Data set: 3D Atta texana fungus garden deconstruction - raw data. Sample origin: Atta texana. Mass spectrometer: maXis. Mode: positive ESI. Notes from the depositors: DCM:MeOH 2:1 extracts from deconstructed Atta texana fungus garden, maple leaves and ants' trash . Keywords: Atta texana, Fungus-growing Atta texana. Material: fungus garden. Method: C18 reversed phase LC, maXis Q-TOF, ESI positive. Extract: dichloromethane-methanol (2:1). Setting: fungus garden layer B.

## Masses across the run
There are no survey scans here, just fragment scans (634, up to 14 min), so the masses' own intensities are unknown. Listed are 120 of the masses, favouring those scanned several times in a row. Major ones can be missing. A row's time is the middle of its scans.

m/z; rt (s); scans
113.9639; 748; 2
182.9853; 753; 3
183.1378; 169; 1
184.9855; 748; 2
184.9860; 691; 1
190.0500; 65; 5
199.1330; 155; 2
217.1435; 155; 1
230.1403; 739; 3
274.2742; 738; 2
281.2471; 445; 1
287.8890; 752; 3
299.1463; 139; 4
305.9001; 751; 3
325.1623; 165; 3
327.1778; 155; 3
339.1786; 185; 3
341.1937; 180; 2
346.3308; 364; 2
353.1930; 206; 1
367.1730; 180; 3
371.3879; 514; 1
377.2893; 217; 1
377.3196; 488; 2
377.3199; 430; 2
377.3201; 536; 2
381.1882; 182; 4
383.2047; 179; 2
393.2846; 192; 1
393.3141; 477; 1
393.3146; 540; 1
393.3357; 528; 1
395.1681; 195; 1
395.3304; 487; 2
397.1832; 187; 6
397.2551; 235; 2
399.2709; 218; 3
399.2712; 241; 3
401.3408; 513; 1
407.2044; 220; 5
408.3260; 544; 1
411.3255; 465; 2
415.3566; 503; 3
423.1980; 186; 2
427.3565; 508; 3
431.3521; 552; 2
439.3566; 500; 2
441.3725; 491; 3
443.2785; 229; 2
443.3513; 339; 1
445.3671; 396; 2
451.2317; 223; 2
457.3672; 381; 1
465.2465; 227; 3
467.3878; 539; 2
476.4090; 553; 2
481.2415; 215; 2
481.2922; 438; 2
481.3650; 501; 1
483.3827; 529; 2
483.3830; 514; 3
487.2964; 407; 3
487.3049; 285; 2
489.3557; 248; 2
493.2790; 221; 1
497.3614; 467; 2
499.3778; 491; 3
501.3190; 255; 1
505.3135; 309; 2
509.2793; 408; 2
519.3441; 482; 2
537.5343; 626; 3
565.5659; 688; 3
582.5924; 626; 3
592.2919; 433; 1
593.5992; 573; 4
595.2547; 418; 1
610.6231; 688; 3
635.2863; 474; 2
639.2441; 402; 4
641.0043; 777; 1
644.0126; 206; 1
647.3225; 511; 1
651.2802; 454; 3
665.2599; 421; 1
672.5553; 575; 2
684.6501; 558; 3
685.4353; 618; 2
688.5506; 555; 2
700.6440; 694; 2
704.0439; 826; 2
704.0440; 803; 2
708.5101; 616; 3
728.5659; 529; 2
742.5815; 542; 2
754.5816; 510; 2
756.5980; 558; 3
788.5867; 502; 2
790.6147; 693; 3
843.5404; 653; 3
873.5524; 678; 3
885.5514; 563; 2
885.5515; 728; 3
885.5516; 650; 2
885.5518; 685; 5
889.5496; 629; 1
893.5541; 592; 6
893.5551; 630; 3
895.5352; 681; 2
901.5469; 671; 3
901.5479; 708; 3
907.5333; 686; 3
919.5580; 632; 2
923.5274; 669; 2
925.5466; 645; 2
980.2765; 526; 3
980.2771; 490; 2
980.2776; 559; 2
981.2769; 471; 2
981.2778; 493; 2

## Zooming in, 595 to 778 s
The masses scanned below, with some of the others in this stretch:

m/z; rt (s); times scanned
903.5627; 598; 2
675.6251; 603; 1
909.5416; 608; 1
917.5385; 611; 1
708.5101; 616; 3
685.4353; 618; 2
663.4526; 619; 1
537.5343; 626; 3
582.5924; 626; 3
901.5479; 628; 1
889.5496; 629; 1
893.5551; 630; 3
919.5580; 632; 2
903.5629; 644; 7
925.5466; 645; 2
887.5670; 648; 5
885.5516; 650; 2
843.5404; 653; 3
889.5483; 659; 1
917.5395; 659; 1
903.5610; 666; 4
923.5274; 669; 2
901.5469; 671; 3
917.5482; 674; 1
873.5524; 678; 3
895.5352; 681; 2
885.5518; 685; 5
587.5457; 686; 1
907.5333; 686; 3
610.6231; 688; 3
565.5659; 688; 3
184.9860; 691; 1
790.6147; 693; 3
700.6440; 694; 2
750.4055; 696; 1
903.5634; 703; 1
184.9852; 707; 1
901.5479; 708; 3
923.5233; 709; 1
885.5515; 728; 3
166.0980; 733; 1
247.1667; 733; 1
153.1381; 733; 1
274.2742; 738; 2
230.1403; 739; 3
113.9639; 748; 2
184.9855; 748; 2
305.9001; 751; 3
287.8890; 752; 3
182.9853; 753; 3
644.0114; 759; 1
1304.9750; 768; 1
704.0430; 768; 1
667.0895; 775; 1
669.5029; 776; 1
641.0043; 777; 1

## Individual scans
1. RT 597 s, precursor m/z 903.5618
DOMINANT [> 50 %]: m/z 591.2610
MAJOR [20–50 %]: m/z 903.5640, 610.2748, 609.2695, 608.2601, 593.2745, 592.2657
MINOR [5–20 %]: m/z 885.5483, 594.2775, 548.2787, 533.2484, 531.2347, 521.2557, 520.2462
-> C55H75N4O7+; most likely C55H74N4O7 as [M+H]+. No structure assigned. Estimated probability 0.87. Likely class: Tetrapyrroles and derivatives.
Assigned peaks: 903.5640 C55H75N4O7+ precursor; 885.5483 C55H73N4O6+ loss of H2O; 609.2695 C35H37N4O6+; 608.2601 C35H36N4O6+•; 593.2745 C35H37N4O5+; 591.2610 C35H35N4O5+; 548.2787 C36H38NO4+; 531.2347 C32H35O7+

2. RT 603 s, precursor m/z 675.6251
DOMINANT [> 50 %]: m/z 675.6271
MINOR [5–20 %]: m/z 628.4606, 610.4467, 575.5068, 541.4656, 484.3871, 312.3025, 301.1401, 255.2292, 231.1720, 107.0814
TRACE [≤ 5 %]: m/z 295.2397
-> Best ion formula, uncertain: C42H84NaO4+. Another ion of the same compound would help confirm this.

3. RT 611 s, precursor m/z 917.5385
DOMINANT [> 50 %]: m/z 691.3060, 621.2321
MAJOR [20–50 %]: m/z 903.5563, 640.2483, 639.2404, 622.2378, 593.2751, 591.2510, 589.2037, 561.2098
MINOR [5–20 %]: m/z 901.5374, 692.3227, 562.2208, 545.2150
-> Best ion formula, uncertain: C55H73N4O8+. This scan alone may not settle the call.

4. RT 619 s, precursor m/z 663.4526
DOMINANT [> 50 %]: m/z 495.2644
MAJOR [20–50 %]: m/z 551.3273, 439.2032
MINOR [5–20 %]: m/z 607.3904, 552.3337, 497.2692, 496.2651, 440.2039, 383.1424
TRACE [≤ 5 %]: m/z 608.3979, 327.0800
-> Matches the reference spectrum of Tris(2,4-di-tert-butylphenyl)phosphate. Formula C42H63O4P, ion [M+H]+, structure CC(C)(C)c1ccc(OP(=O)(Oc2ccc(C(C)(C)C)cc2C(C)(C)C)Oc2ccc(C(C)(C)C)cc2C(C)(C)C)c(C(C)(C)C)c1. (Organic acids and derivatives / Organic phosphoric acids and derivatives).
Assigned peaks: 607.3904 C38H56O4P+ loss of C4H8; 552.3337 C34H49O4P+•; 551.3273 C34H48O4P+; 495.2644 C30H40O4P+; 439.2032 C26H32O4P+

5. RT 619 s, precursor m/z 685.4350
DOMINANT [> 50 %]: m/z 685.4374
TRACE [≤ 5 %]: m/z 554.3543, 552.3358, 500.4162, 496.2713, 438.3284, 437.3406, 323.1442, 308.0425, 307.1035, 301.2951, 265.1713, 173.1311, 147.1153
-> Elutes with scan 4, and together they fit one molecule, C42H63O4P, as [M+H]+ there and [M+Na]+ here. The ion is then C42H63NaO4P+.

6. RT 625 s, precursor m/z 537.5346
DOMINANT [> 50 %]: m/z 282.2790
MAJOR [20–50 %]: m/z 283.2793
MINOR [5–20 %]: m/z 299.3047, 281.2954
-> [M+H]+ of C34H68N2O2; a weak lead is N-[2-(hexadecanoylamino)ethyl]hexadecanamide, CCCCCCCCCCCCCCCC(=O)NCCNC(=O)CCCCCCCCCCCCCCC or something close to it. Estimated probability 0.68. Likely class: Fatty Acyls.
Assigned peaks: 299.3047 C18H39N2O+; 282.2790 C18H36NO+; 281.2954 C18H37N2+

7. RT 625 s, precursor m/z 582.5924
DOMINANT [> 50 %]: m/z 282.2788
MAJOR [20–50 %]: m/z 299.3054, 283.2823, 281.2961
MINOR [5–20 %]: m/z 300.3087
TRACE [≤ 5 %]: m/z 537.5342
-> Likely N-[2-(hexadecanoylamino)ethyl]octadecanamide, CCCCCCCCCCCCCCCCCC(=O)NCCNC(=O)CCCCCCCCCCCCCCC or a close isomer (C36H72N2O2, [M+NH4]+). Estimated probability 0.71.
Assigned peaks: 537.5342 C34H69N2O2+ loss of C2H7N; 299.3054 C18H39N2O+; 282.2788 C18H36NO+; 281.2961 C18H37N2+

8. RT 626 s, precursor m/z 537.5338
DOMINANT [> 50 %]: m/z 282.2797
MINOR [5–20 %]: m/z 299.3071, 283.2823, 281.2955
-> [M+H]+ of C34H68N2O2; a weak lead is N-[2-(hexadecanoylamino)ethyl]hexadecanamide, CCCCCCCCCCCCCCCC(=O)NCCNC(=O)CCCCCCCCCCCCCCC or something close to it. Estimated probability 0.68. Likely class: Fatty Acyls.
Assigned peaks: 282.2797 C18H36NO+; 281.2955 C18H37N2+

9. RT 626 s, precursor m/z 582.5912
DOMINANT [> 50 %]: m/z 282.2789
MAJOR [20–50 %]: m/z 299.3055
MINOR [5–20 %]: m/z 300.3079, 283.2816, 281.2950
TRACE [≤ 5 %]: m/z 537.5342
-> Likely N-[2-(hexadecanoylamino)ethyl]octadecanamide, CCCCCCCCCCCCCCCCCC(=O)NCCNC(=O)CCCCCCCCCCCCCCC or a close isomer (C36H72N2O2, [M+NH4]+). Estimated probability 0.71.
Assigned peaks: 537.5342 C34H69N2O2+ loss of C2H7N; 299.3055 C18H39N2O+; 282.2789 C18H36NO+; 281.2950 C18H37N2+

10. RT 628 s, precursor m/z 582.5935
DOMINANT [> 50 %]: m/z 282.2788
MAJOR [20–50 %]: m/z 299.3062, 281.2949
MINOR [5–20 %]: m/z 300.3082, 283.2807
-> Likely N-[2-(hexadecanoylamino)ethyl]octadecanamide, CCCCCCCCCCCCCCCCCC(=O)NCCNC(=O)CCCCCCCCCCCCCCC or a close isomer (C36H72N2O2, [M+NH4]+). Estimated probability 0.71.
Assigned peaks: 299.3062 C18H39N2O+; 282.2788 C18H36NO+; 281.2949 C18H37N2+

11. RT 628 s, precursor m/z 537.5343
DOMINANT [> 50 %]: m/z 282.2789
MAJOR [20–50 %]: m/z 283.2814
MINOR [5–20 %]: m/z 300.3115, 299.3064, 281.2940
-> [M+H]+ of C34H68N2O2; a weak lead is N-[2-(hexadecanoylamino)ethyl]hexadecanamide, CCCCCCCCCCCCCCCC(=O)NCCNC(=O)CCCCCCCCCCCCCCC or something close to it. Estimated probability 0.68. Likely class: Fatty Acyls.
Assigned peaks: 299.3064 C18H39N2O+; 282.2789 C18H36NO+; 281.2940 C18H37N2+

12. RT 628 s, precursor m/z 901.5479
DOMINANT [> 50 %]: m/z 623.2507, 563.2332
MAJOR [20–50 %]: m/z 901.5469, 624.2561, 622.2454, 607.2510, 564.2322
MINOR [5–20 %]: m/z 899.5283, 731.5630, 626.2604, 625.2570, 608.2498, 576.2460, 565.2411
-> Best ion formula, uncertain: C55H73N4O7+. This scan alone may not settle the call.

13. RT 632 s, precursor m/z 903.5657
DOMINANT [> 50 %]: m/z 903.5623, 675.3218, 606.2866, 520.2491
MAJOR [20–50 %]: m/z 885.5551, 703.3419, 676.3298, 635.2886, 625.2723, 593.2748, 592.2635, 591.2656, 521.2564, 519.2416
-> C55H75N4O7+; most likely C55H74N4O7 as [M+H]+. No structure assigned. This scan alone may not settle the call. Estimated probability 0.77.
Assigned peaks: 903.5623 C55H75N4O7+ precursor; 885.5551 C55H73N4O6+ loss of H2O; 676.3298 C42H46NO7+; 675.3218 C42H45NO7+•; 635.2886 C37H39N4O6+; 606.2866 C38H40NO6+; 593.2748 C35H37N4O5+; 521.2564 C32H33N4O3+; 520.2491 C34H34NO4+; 519.2416 C34H33NO4+•

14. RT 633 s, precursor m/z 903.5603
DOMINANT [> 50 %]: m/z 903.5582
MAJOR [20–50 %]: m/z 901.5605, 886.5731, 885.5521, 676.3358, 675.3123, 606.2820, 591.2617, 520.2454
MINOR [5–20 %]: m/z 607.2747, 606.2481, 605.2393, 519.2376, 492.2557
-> C55H75N4O7+; most likely C55H74N4O7 as [M+H]+. No structure assigned. Estimated probability 0.78. Likely class: Tetrapyrroles and derivatives.
Assigned peaks: 903.5582 C55H75N4O7+ precursor; 885.5521 C55H73N4O6+ loss of H2O; 676.3358 C41H46N3O6+; 606.2820 C38H40NO6+; 606.2481 C37H36NO7+; 605.2393 C35H33N4O6+; 591.2617 C35H35N4O5+

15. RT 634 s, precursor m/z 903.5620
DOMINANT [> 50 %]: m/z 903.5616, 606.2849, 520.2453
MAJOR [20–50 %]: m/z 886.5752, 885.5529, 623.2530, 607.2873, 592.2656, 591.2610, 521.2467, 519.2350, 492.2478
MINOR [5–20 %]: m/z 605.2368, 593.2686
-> Best ion formula, uncertain: C55H75N4O7+. Estimated probability 0.63. Likely class: Tetrapyrroles and derivatives.
Structure candidates for C55H74N4O7 [M+H]+, most likely first: C=Cc1c(C)c2cc3nc(c4c5nc(cc6[nH]c(cc1[nH]2)c(C)c6CC)C(C)=C5C1(O)OOC41C(=O)OC)C(CCC(=O)OCC=C(C)CCCC(C)CCCC(C)CCCC(C)C)C3C (0.12); C=Cc1c(C)c2cc3nc(c4c5nc(cc6[nH]c(cc1[nH]2)c(C)c6CC)C(C)=C5C(=O)OC4(O)C(=O)OC)C(CCC(=O)OCC=C(C)CCCC(C)CCCC(C)CCCC(C)C)C3C (0.07); C=CC1=C(C)C2=NC1=CC1=NC(=CC3=C(C)C4=C(O)C(O)(C(=O)OC)C(=C5NC(=C2)C(C)C5CCC(=O)OCC=C(C)CCCC(C)CCCC(C)CC(O)CC(C)C)C4=N3)C(CC)=C1C (0.05); other (0.76)
Assigned peaks: 903.5616 C55H75N4O7+ precursor; 885.5529 C55H73N4O6+ loss of H2O; 606.2849 C38H40NO6+; 605.2368 C35H33N4O6+; 592.2656 C35H36N4O5+•; 591.2610 C35H35N4O5+; 519.2350 C31H35O7+; 492.2478 C28H34N3O5+

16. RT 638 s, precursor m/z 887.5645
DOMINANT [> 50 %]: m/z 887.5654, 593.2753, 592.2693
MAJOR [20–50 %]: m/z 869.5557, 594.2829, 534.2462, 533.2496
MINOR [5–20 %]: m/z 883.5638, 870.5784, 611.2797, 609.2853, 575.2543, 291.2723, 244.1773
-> Best ion formula, uncertain: C55H75N4O6+. Estimated probability 0.60. Likely class: Tetrapyrroles and derivatives.
Assigned peaks: 887.5654 C55H75N4O6+ precursor; 869.5557 C55H73N4O5+ loss of H2O; 609.2853 C36H39N3O6+•; 594.2829 C37H40NO6+; 593.2753 C35H37N4O5+; 592.2693 C37H38NO6+; 575.2543 C36H35N2O5+; 534.2462 C29H34N4O6+•; 533.2496 C30H35N3O6+•

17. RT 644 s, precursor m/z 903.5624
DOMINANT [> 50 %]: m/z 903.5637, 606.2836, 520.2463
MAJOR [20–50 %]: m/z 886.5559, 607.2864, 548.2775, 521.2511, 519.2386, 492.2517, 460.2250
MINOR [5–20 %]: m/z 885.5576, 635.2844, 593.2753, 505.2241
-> C55H75N4O7+; most likely C55H74N4O7 as [M+H]+. No structure assigned. This scan alone may not settle the call. Estimated probability 0.77.
Assigned peaks: 903.5637 C55H75N4O7+ precursor; 886.5559 C55H74N4O6+•; 635.2844 C37H39N4O6+; 606.2836 C38H40NO6+; 593.2753 C35H37N4O5+; 492.2517 C33H34NO3+

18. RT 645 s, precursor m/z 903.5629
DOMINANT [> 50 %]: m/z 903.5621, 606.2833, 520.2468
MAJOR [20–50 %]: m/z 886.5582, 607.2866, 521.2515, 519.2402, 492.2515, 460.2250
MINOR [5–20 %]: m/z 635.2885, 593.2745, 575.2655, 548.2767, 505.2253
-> C55H75N4O7+; most likely C55H74N4O7 as [M+H]+. No structure assigned. This scan alone may not settle the call. Estimated probability 0.73.
Assigned peaks: 886.5582 C55H74N4O6+•; 635.2885 C37H39N4O6+; 606.2833 C38H40NO6+; 593.2745 C35H37N4O5+; 575.2655 C35H35N4O4+; 520.2468 C34H34NO4+; 519.2402 C32H31N4O3+; 505.2253 C31H29N4O3+

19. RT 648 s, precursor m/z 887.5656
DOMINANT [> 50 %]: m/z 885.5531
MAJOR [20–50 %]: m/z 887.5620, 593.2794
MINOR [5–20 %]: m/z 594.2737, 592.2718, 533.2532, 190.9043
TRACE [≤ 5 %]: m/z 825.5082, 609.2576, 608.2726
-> Best ion formula, uncertain: C55H75N4O6+. This scan alone may not settle the call.

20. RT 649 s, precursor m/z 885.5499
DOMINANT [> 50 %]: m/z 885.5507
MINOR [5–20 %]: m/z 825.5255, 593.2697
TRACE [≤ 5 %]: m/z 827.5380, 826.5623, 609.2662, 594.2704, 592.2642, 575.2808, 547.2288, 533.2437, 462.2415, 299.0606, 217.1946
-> Best ion formula, uncertain: C55H73N4O6+. This scan alone may not settle the call.

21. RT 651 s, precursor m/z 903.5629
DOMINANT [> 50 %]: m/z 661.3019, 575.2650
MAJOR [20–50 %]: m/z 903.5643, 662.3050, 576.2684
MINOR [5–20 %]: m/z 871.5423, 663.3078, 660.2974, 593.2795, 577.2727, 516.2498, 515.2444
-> Best ion formula, uncertain: C55H75N4O7+. This scan alone may not settle the call. Estimated probability 0.73.
Assigned peaks: 903.5643 C55H75N4O7+ precursor; 661.3019 C39H41N4O6+; 660.2974 C41H42NO7+; 575.2650 C35H35N4O4+

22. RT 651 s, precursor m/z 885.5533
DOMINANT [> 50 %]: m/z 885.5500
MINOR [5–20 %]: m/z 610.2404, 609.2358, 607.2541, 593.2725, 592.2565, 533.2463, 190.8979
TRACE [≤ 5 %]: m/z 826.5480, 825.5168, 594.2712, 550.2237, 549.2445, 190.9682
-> Best ion formula, uncertain: C55H73N4O6+. Estimated probability 0.58.
Assigned peaks: 885.5500 C55H73N4O6+ precursor; 826.5480 C54H72N3O4+ loss of CHNO2; 825.5168 C54H69N2O5+ loss of CH4N2O; 607.2541 C35H35N4O6+; 594.2712 C36H38N2O6+•; 593.2725 C35H37N4O5+; 592.2565 C36H36N2O6+•; 550.2237 C34H32NO6+

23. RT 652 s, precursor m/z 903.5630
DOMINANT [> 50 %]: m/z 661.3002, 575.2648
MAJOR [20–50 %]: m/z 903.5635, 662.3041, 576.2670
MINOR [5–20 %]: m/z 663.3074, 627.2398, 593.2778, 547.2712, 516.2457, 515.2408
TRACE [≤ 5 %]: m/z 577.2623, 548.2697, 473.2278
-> Best ion formula, uncertain: C55H75N4O7+. This scan alone may not settle the call. Estimated probability 0.74.
Assigned peaks: 903.5635 C55H75N4O7+ precursor; 661.3002 C39H41N4O6+; 593.2778 C35H37N4O5+; 577.2623 C31H37N4O7+; 575.2648 C35H35N4O4+; 515.2408 C32H35O6+

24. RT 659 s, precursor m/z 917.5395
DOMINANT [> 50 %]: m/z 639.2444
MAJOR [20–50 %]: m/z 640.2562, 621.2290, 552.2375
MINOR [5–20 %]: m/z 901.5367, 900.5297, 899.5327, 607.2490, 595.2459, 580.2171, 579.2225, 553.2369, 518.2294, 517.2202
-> Best ion formula, uncertain: C55H73N4O8+. Estimated probability 0.59.
Assigned peaks: 899.5327 C55H71N4O7+ loss of H2O; 639.2444 C35H35N4O8+; 595.2459 C35H35N2O7+; 580.2171 C34H32N2O7+•; 579.2225 C33H31N4O6+; 553.2369 C38H33O4+; 552.2375 C34H34NO6+; 518.2294 C29H32N3O6+

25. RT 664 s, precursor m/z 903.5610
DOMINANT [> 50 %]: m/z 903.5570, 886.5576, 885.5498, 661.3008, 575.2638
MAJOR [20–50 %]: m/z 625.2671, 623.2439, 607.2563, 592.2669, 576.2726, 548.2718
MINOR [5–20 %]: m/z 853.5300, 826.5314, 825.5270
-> C55H75N4O7+; most likely C55H74N4O7 as [M+H]+. No structure assigned. Estimated probability 0.87. Likely class: Tetrapyrroles and derivatives.
Assigned peaks: 903.5570 C55H75N4O7+ precursor; 886.5576 C55H74N4O6+•; 885.5498 C55H73N4O6+ loss of H2O; 853.5300 C54H69N4O5+; 826.5314 C50H72N3O7+ loss of C5H3N; 661.3008 C39H41N4O6+; 625.2671 C35H37N4O7+; 607.2563 C35H35N4O6+; 592.2669 C37H38NO6+; 575.2638 C35H35N4O4+

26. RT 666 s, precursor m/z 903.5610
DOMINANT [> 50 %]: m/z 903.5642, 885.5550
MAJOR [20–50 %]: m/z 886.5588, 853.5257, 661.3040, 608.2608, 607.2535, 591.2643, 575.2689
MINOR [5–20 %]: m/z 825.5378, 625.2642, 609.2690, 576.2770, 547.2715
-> C55H75N4O7+; most likely C55H74N4O7 as [M+H]+. No structure assigned. Estimated probability 0.81. Likely class: Tetrapyrroles and derivatives.
Structure candidates for C55H74N4O7 [M+H]+, most likely first: C=Cc1c(C)c2cc3nc(c4c5nc(cc6[nH]c(cc1[nH]2)c(C)c6CC)C(C)=C5C(=O)OC4(O)C(=O)OC)C(CCC(=O)OCC=C(C)CCCC(C)CCCC(C)CCCC(C)C)C3C (0.18); C=Cc1c(C)c2cc3nc(c4c5[nH]c(cc6nc(cc1[nH]2)C(CO)=C6CC)c(C)c5C(=O)C4(O)C(=O)OC)C(CCC(=O)OCC=C(C)CCCC(C)CCCC(C)CCCC(C)C)C3C (in silico) (0.03); other (0.79)
Assigned peaks: 903.5642 C55H75N4O7+ precursor; 886.5588 C55H74N4O6+•; 885.5550 C55H73N4O6+ loss of H2O; 853.5257 C54H69N4O5+; 825.5378 C51H73N2O7+ loss of C4H2N2; 661.3040 C39H41N4O6+; 625.2642 C35H37N4O7+; 609.2690 C35H37N4O6+; 608.2608 C37H38NO7+; 607.2535 C35H35N4O6+; 576.2770 C37H38NO5+; 575.2689 C37H37NO5+•; 547.2715 C34H35N4O3+

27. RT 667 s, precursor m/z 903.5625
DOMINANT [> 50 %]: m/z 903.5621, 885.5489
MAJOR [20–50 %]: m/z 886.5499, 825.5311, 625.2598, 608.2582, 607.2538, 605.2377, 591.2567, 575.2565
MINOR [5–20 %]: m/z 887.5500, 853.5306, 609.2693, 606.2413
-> C55H75N4O7+; most likely C55H74N4O7 as [M+H]+. No structure assigned. Estimated probability 0.82. Likely class: Tetrapyrroles and derivatives.
Structure candidates for C55H74N4O7 [M+H]+, most likely first: C=Cc1c(C)c2cc3nc(c4c5nc(cc6[nH]c(cc1[nH]2)c(C)c6CC)C(C)=C5C(=O)OC4(O)C(=O)OC)C(CCC(=O)OCC=C(C)CCCC(C)CCCC(C)CCCC(C)C)C3C (0.18); C=Cc1c(C)c2cc3nc(c4c5[nH]c(cc6nc(cc1[nH]2)C(CO)=C6CC)c(C)c5C(=O)C4(O)C(=O)OC)C(CCC(=O)OCC=C(C)CCCC(C)CCCC(C)CCCC(C)C)C3C (in silico) (0.03); other (0.79)
Assigned peaks: 903.5621 C55H75N4O7+ precursor; 885.5489 C55H73N4O6+ loss of H2O; 825.5311 C53H69N4O4+ loss of C2H6O3; 609.2693 C35H37N4O6+; 607.2538 C35H35N4O6+; 605.2377 C35H33N4O6+; 591.2567 C35H35N4O5+; 575.2565 C36H35N2O5+

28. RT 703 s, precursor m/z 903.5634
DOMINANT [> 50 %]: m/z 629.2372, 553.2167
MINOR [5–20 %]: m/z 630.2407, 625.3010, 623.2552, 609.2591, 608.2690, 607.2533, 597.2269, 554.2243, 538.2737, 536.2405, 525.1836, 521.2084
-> Best ion formula, uncertain: C55H75N4O7+. This scan alone may not settle the call.

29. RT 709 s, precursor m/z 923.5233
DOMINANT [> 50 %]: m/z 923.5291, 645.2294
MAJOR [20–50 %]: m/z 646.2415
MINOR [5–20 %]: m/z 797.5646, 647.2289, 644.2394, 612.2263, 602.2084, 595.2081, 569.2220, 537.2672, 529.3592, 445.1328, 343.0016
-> C55H72N4NaO7+; most likely C55H72N4O7 as [M+Na]+. No structure assigned. This scan alone may not settle the call. Estimated probability 0.73.
Assigned peaks: 923.5291 C55H72N4NaO7+ precursor; 645.2294 C35H34N4NaO7+; 595.2081 C37H32NaO6+; 569.2220 C37H31NO5+•

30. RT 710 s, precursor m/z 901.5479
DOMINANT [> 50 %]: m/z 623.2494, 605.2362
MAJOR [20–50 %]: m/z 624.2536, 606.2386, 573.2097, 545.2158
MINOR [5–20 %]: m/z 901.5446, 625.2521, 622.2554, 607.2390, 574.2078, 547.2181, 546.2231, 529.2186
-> [M+H]+ of C55H72N4O7; a weak lead is C=Cc1c(C)c2cc3nc(c4c5[nH]c(cc6nc(cc1[nH]2)C(C=O)=C6CC)c(C)c5C(=O)C4(O)C(=O)OC)C(CCC(=O)OCC=C(C)CCCC(C)CCCC(C)CCCC(C)C)C3C or something close to it. Estimated probability 0.51. Likely class: Tetrapyrroles and derivatives.
Assigned peaks: 901.5446 C55H73N4O7+ precursor; 623.2494 C35H35N4O7+; 622.2554 C36H36N3O7+; 605.2362 C35H33N4O6+; 574.2078 C35H30N2O6+•; 546.2231 C30H32N3O7+; 545.2158 C33H29N4O4+

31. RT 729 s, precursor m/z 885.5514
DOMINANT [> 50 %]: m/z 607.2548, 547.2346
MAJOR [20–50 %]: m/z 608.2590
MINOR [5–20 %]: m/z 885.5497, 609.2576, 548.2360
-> C55H73N4O6+; most likely C55H72N4O6 as [M+H]+. No structure assigned. Estimated probability 0.90. Likely class: Tetrapyrroles and derivatives.
Assigned peaks: 885.5497 C55H73N4O6+ precursor; 607.2548 C35H35N4O6+; 547.2346 C33H31N4O4+

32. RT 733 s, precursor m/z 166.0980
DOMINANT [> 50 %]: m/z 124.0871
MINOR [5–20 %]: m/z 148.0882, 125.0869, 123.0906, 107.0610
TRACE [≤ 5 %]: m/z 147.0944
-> C8H12N3O+; most likely C8H11N3O as [M+H]+. No structure assigned. This scan alone may not settle the call. Estimated probability 0.71.
Assigned peaks: 124.0871 C6H10N3+ loss of C2H2O; 107.0610 C6H7N2+ loss of C2H5NO

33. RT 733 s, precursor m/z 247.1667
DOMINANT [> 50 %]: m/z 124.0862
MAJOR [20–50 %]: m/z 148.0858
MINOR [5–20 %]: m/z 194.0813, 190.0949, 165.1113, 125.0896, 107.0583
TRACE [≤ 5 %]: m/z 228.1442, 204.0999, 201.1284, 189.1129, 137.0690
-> The ion is C12H19N6+. This scan alone may not settle the call. Estimated probability 0.97.
Assigned peaks: 189.1129 C10H13N4+ loss of C2H6N2; 148.0858 C8H10N3+ loss of C4H9N3; 124.0862 C6H10N3+

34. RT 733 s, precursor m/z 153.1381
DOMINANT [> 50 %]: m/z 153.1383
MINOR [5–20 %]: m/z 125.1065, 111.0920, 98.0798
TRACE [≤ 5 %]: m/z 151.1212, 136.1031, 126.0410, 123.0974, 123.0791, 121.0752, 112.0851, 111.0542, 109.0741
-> The ion is C9H17N2+.

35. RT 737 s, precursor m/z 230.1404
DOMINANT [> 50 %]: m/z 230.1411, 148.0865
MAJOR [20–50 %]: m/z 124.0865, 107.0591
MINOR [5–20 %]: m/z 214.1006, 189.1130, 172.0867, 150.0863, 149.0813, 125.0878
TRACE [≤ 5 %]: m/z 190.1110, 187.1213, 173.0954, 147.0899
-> The ion is C12H16N5+. Estimated probability 0.98. Likely class: Diazines. This scan alone may not settle the call.
Assigned peaks: 230.1411 C12H16N5+ precursor; 189.1130 C10H13N4+ loss of C2H3N; 172.0867 C10H10N3+ loss of C2H6N2; 149.0813 C7H9N4+ loss of C5H7N; 148.0865 C8H10N3+ loss of C4H6N2; 124.0865 C6H10N3+

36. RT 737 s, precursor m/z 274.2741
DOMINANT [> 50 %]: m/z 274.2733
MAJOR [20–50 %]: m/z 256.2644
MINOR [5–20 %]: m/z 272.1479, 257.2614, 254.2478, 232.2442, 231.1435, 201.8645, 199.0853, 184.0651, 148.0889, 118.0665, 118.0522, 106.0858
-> Best ion formula, uncertain: C16H36NO2+.

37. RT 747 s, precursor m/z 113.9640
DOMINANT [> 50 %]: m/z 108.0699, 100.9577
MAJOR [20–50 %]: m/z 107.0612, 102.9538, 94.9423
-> Likely inorganic or metal-containing ion. This scan alone may not settle the call. Estimated probability 0.78.

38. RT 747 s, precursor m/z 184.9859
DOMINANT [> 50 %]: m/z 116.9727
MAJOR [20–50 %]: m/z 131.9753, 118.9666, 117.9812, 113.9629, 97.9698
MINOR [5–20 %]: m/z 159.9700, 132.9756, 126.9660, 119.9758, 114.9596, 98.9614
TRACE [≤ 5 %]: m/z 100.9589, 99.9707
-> Likely inorganic or metal-containing ion. This scan alone may not settle the call. Estimated probability 0.78.

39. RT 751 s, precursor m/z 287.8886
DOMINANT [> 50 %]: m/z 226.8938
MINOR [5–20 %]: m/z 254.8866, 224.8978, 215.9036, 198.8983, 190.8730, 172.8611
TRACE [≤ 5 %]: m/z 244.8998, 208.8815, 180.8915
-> Likely inorganic or metal-containing ion. Estimated probability 0.80.

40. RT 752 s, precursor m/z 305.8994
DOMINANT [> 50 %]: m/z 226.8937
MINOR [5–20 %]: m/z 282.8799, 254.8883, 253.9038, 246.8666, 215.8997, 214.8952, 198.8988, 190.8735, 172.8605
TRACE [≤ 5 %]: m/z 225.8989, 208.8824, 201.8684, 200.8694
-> Likely inorganic or metal-containing ion. Estimated probability 0.80.

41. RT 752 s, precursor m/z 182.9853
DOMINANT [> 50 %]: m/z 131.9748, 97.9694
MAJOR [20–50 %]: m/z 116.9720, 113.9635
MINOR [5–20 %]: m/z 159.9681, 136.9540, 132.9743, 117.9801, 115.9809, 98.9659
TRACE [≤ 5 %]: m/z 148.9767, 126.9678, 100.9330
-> Likely inorganic or metal-containing ion. Estimated probability 0.80.

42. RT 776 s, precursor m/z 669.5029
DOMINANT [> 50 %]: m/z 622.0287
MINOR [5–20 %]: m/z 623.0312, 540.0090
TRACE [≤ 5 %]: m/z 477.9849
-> Likely siloxane background ion. This scan alone may not settle the call. Estimated probability 0.93.

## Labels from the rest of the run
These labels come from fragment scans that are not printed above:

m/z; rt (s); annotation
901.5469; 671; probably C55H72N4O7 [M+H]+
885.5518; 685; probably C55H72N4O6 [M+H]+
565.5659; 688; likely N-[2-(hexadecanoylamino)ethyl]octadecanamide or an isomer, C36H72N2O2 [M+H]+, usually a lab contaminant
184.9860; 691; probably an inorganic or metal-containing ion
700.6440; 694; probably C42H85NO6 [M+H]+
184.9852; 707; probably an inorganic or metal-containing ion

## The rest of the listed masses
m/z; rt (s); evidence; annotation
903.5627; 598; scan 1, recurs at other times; probably C55H74N4O7 [M+H]+ (perhaps background, or a peak's tail)
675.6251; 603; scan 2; tentatively C42H84NaO4+
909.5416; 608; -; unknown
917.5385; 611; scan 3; tentatively C55H73N4O8+
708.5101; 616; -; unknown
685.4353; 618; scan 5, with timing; probably [M+Na]+ of the molecule that gives 663.4526 (putatively Tris(2,4-di-tert-butylphenyl)phosphate), usually a lab contaminant
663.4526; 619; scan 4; putatively Tris(2,4-di-tert-butylphenyl)phosphate, C42H63O4P [M+H]+, usually a lab contaminant
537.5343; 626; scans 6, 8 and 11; tentatively N-[2-(hexadecanoylamino)ethyl]hexadecanamide or an isomer, C34H68N2O2 [M+H]+, usually a lab contaminant
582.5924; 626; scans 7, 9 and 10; likely N-[2-(hexadecanoylamino)ethyl]octadecanamide or an isomer, C36H72N2O2 [M+NH4]+, usually a lab contaminant
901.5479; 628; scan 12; tentatively C55H73N4O7+
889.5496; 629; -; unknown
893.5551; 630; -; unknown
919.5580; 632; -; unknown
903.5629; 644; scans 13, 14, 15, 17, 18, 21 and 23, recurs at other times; probably C55H74N4O7 [M+H]+ (perhaps background, or a peak's tail)
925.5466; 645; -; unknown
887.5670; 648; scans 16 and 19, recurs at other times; tentatively C55H75N4O6+ (perhaps background, or a peak's tail)
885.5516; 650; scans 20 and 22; tentatively C55H73N4O6+
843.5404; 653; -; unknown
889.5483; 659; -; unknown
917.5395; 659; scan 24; tentatively C55H73N4O8+
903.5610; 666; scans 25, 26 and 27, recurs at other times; probably C55H74N4O7 [M+H]+ (perhaps background, or a peak's tail)
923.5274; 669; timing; probably [M+Na]+ of the molecule that gives 901.5469 (C55H72N4O7)
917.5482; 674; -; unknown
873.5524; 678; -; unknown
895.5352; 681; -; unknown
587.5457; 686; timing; probably [M+Na]+ of the molecule that gives 565.5659 (likely N-[2-(hexadecanoylamino)ethyl]octadecanamide or an isomer), usually a lab contaminant
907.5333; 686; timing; probably [M+Na]+ of the molecule that gives 885.5518 (C55H72N4O6)
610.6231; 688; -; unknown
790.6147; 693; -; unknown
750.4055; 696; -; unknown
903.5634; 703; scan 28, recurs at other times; tentatively C55H75N4O7+ (perhaps background, or a peak's tail)
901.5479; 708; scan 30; tentatively C=Cc1c(C)c2cc3nc(c4c5[nH]c(cc6nc(cc1[nH]2)C(C=O)=C6CC)c(C)c5C(=O)C4(O)C(=O)OC)C(CCC(=O)OCC=C(C)CCCC(C)CCCC(C)CCCC(C)C)C3C or an isomer, C55H72N4O7 [M+H]+
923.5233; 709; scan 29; probably C55H72N4O7 [M+Na]+
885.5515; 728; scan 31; probably C55H72N4O6 [M+H]+
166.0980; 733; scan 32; probably C8H11N3O [M+H]+
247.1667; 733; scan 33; probably C12H19N6+
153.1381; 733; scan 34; probably C9H17N2+
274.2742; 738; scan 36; tentatively C16H36NO2+
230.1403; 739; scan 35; probably C12H16N5+
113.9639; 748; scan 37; probably an inorganic or metal-containing ion
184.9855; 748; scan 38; probably an inorganic or metal-containing ion
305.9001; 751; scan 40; probably an inorganic or metal-containing ion
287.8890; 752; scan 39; probably an inorganic or metal-containing ion
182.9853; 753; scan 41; probably an inorganic or metal-containing ion
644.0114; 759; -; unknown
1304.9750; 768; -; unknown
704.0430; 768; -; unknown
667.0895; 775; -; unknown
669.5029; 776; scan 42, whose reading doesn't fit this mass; unknown
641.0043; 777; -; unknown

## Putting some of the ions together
- At 619 s, 2 masses probably come from one molecule, putatively Tris(2,4-di-tert-butylphenyl)phosphate (C42H63O4P), usually a lab contaminant: 663.4526 [M+H]+ and 685.4353 [M+Na]+.
- At 671 s, 2 masses probably come from one molecule, C55H72N4O7: 901.5469 [M+H]+ and 923.5274 [M+Na]+.
- At 685 s, 2 masses probably come from one molecule, C55H72N4O6: 885.5518 [M+H]+ and 907.5333 [M+Na]+.
- At 688 s, 2 masses probably come from one molecule, likely N-[2-(hexadecanoylamino)ethyl]octadecanamide or an isomer (C36H72N2O2), usually a lab contaminant: 565.5659 [M+H]+ and 587.5457 [M+Na]+.